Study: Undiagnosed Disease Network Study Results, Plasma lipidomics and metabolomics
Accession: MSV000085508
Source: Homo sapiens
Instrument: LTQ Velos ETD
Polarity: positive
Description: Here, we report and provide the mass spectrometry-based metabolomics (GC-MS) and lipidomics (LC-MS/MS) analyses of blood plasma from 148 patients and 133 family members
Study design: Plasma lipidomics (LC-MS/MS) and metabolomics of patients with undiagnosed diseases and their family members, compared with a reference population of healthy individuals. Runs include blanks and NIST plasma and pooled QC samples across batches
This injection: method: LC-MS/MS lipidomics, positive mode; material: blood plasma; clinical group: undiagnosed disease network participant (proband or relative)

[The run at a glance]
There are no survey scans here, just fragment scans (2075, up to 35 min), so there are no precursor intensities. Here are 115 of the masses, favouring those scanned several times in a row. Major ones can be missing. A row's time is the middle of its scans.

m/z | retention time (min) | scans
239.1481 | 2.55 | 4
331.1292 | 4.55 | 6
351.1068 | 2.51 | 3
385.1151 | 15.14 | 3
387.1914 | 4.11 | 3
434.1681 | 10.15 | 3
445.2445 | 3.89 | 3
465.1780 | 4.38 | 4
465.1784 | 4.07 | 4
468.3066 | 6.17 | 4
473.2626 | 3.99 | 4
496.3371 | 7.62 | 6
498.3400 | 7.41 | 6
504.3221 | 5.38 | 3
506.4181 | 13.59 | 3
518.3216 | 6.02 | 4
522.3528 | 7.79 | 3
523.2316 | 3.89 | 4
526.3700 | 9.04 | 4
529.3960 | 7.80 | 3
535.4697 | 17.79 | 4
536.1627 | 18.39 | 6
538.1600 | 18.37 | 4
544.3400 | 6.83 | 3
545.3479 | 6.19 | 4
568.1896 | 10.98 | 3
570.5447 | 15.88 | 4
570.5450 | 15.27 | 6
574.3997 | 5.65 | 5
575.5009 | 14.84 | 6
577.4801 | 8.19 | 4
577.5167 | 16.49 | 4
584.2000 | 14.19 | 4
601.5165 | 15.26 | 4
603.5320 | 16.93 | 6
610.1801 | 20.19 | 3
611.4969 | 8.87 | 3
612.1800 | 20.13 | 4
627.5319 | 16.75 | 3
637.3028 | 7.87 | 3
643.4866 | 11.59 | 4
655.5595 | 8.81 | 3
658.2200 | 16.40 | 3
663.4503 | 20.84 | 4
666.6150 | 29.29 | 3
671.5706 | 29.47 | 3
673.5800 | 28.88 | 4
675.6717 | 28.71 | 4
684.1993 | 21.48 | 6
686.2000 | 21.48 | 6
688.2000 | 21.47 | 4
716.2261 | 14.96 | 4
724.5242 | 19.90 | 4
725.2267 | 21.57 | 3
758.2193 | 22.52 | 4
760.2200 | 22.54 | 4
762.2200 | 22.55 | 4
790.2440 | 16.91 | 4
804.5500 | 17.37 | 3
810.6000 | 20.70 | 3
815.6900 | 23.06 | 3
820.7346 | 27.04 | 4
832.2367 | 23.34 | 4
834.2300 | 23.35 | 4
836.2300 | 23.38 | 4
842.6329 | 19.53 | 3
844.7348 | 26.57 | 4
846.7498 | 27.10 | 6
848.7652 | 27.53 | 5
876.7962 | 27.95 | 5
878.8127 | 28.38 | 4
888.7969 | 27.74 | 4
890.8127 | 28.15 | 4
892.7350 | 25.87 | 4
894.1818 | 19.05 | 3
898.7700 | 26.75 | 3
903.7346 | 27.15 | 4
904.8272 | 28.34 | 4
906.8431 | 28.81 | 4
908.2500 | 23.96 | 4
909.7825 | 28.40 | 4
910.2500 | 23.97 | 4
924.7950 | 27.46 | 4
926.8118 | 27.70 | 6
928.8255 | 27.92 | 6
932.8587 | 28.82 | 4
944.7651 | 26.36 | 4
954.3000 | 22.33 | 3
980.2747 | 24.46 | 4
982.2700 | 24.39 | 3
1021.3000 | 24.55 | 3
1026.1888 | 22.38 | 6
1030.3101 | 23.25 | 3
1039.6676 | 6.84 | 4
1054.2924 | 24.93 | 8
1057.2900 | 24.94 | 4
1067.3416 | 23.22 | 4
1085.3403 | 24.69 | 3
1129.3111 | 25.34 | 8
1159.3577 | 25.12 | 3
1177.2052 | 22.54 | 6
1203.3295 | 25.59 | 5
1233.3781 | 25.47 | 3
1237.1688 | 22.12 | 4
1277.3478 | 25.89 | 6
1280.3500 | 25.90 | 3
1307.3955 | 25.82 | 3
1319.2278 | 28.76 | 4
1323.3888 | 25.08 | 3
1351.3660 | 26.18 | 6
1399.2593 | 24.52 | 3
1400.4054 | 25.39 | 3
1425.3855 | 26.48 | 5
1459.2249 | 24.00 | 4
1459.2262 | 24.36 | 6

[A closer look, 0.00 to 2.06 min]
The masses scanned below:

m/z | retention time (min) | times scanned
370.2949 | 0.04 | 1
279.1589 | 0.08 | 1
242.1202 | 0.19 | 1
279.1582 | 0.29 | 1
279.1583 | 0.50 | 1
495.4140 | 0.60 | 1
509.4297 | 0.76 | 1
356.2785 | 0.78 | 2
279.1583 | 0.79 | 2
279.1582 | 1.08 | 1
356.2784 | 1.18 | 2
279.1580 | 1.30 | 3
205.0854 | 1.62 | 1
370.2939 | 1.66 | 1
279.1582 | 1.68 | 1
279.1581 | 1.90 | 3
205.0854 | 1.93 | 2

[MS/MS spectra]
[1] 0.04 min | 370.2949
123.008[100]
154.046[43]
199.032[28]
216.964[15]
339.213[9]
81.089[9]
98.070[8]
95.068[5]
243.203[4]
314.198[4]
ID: Ion formula probably C21H40NO4+. This scan alone may not settle the call.

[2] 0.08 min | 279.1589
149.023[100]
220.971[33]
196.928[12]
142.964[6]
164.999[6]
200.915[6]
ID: C16H23O4+; most likely C16H22O4 as [M+H]+. No structure assigned. (p = 0.95). Likely class: Benzene and substituted derivatives.
Peak formulas, by exact mass: 149.023 = C8H5O3+

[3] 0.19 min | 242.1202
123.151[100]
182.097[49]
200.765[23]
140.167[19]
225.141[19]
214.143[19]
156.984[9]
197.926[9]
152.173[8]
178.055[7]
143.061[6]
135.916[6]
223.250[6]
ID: Ion formula probably C12H20NO2S+. This scan alone may not settle the call. Much of the strong signal is not assigned to this ion.

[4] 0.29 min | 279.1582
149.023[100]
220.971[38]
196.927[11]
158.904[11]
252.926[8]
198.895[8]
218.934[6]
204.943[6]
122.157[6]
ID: C16H23O4+; most likely C16H22O4 as [M+H]+. No structure assigned. (p = 0.71). Likely class: Benzene and substituted derivatives. This scan alone may not settle the call.
Peak formulas, by exact mass: 149.023 = C8H5O3+
Possible structures for C16H22O4 [M+H]+ (probability): Diisobutyl phthalate, CC(C)COC(=O)c1ccccc1C(=O)OCC(C)C, p=0.22; Octyl hydrogen phthalate, CCCCCCCCOC(=O)c1ccccc1C(=O)O, p=0.03; other, p=0.75

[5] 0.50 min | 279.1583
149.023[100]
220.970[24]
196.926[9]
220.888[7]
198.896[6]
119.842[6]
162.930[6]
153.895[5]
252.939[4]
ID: C16H23O4+; most likely C16H22O4 as [M+H]+. No structure assigned. (p = 0.94). Likely class: Benzene and substituted derivatives.
Peak formulas, by exact mass: 149.023 = C8H5O3+

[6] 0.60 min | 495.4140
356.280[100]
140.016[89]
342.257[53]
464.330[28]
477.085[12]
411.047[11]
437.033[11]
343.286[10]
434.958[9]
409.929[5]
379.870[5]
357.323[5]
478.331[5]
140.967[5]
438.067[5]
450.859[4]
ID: Ion formula probably C29H55N2O4+.

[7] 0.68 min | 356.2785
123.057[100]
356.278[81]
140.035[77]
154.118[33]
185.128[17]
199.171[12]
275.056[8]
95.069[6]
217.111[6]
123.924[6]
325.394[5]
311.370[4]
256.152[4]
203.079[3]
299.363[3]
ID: Ion formula probably C20H38NO4+. This scan alone may not settle the call.

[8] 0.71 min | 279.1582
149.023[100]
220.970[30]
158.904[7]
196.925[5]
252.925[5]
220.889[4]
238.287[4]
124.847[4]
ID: C16H23O4+; most likely C16H22O4 as [M+H]+. No structure assigned. (p = 0.94). Likely class: Benzene and substituted derivatives.
Peak formulas, by exact mass: 149.023 = C8H5O3+

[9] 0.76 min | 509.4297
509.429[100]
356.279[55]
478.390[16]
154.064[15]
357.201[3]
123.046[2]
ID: Mass differences fit CH5N to 478.390. Candidate ion formulas, none certain: C30H57N2O4+, score 0.16.

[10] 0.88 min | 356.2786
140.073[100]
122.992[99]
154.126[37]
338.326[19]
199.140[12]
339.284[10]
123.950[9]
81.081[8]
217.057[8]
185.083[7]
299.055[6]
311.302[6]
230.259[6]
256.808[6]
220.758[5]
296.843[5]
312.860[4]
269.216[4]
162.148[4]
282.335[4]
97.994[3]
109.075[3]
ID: Ion formula probably C20H38NO4+. This scan alone may not settle the call. Much of the strong signal is not assigned to this ion.

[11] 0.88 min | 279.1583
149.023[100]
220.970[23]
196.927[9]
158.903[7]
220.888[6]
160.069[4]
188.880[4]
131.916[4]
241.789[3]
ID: C16H23O4+; most likely C16H22O4 as [M+H]+. No structure assigned. (p = 0.94). Likely class: Benzene and substituted derivatives.
Peak formulas, by exact mass: 149.023 = C8H5O3+

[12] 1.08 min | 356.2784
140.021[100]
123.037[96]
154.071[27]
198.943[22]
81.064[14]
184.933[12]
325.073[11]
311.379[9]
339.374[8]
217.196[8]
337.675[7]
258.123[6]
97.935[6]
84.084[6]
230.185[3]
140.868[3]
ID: Ion formula probably C20H38NO4+. This scan alone may not settle the call. Much of the strong signal is not assigned to this ion.

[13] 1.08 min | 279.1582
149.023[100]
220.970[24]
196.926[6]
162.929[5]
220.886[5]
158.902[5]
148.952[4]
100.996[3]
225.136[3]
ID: C16H23O4+; most likely C16H22O4 as [M+H]+. No structure assigned. (p = 0.94). Likely class: Benzene and substituted derivatives.
Peak formulas, by exact mass: 149.023 = C8H5O3+

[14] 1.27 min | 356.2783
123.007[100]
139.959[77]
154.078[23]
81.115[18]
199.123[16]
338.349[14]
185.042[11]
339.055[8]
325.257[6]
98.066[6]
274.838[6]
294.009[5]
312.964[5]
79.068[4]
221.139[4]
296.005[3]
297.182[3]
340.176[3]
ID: Ion formula probably C20H38NO4+. This scan alone may not settle the call.

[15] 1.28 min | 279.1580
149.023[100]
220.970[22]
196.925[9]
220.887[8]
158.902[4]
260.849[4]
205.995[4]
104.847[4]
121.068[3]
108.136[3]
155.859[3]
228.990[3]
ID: C16H23O4+; most likely C16H22O4 as [M+H]+. No structure assigned. (p = 0.86). Likely class: Benzene and substituted derivatives. This scan alone may not settle the call.
Peak formulas, by exact mass: 149.023 = C8H5O3+

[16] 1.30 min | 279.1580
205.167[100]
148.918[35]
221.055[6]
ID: Ion formula C16H23O4+; adduct and structure open. This scan alone may not settle the call. Much of the strong signal is not assigned to this ion.

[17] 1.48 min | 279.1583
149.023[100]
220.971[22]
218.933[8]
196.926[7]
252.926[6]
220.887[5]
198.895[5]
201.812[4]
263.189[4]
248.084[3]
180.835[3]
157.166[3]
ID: C16H23O4+; most likely C16H22O4 as [M+H]+. No structure assigned. (p = 0.77). Likely class: Benzene and substituted derivatives. This scan alone may not settle the call.
Peak formulas, by exact mass: 149.023 = C8H5O3+
Possible structures for C16H22O4 [M+H]+ (probability): Octyl hydrogen phthalate, CCCCCCCCOC(=O)c1ccccc1C(=O)O, p=0.22; Dibutyl phthalate, CCCCOC(=O)c1ccccc1C(=O)OCCCC, p=0.06; Diisobutyl phthalate, CC(C)COC(=O)c1ccccc1C(=O)OCC(C)C, p=0.06; other, p=0.66

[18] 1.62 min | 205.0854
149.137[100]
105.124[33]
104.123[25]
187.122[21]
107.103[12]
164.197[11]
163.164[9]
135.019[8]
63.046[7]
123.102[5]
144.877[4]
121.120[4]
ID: Reads as inorganic or metal-containing ion. This scan alone may not settle the call. (p = 0.78)

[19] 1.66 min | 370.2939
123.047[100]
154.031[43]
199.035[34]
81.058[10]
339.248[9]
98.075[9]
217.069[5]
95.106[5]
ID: Ion formula probably C21H40NO4+. Much of the strong signal is not assigned to this ion.

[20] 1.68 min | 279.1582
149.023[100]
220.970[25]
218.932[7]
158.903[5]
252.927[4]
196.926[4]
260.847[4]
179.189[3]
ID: C16H23O4+; most likely C16H22O4 as [M+H]+. No structure assigned. (p = 0.94). Likely class: Benzene and substituted derivatives.
Peak formulas, by exact mass: 149.023 = C8H5O3+

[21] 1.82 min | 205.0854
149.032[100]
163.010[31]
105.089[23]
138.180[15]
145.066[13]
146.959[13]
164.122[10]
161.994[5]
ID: Ion formula probably C12H13O3+. This scan alone may not settle the call. Much of the strong signal is not assigned to this ion.

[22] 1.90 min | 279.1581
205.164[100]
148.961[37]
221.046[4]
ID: Ion formula C16H23O4+; adduct and structure open. This scan alone may not settle the call. Much of the strong signal is not assigned to this ion.

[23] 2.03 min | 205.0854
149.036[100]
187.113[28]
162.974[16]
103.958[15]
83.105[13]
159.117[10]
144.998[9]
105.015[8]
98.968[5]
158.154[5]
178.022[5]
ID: Ion formula probably C12H13O3+. This scan alone may not settle the call. Much of the strong signal is not assigned to this ion.

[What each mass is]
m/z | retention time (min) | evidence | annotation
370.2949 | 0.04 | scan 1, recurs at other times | tentatively C21H40NO4+ (perhaps background, or a peak's tail)
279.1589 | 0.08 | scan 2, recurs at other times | probably C16H22O4 [M+H]+ (perhaps background, or a peak's tail)
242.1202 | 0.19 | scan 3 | tentatively C12H20NO2S+ (the spectrum may be mixed)
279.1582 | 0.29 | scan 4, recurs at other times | probably C16H22O4 [M+H]+ (perhaps background, or a peak's tail)
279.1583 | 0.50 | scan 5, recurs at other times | probably C16H22O4 [M+H]+ (perhaps background, or a peak's tail)
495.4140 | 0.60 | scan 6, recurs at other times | tentatively C29H55N2O4+ (perhaps background, or a peak's tail)
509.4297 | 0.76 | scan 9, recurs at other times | unlabelled (perhaps background, or a peak's tail)
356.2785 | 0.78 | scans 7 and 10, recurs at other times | tentatively C20H38NO4+ (perhaps background, or a peak's tail)
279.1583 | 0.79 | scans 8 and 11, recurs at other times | probably C16H22O4 [M+H]+ (perhaps background, or a peak's tail)
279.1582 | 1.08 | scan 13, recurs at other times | probably C16H22O4 [M+H]+ (perhaps background, or a peak's tail)
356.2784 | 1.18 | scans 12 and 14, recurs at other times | tentatively C20H38NO4+ (the spectrum may be mixed) (perhaps background, or a peak's tail)
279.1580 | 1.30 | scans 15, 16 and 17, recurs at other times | probably C16H22O4 [M+H]+ (perhaps background, or a peak's tail)
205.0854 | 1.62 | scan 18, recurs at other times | probably an inorganic or metal-containing ion (perhaps background, or a peak's tail)
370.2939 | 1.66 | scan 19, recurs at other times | tentatively C21H40NO4+ (the spectrum may be mixed) (perhaps background, or a peak's tail)
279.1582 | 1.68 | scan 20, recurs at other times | probably C16H22O4 [M+H]+ (perhaps background, or a peak's tail)
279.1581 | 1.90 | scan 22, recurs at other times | probably C16H23O4+ (the spectrum may be mixed) (perhaps background, or a peak's tail)
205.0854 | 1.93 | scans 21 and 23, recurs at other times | tentatively C12H13O3+ (the spectrum may be mixed) (perhaps background, or a peak's tail)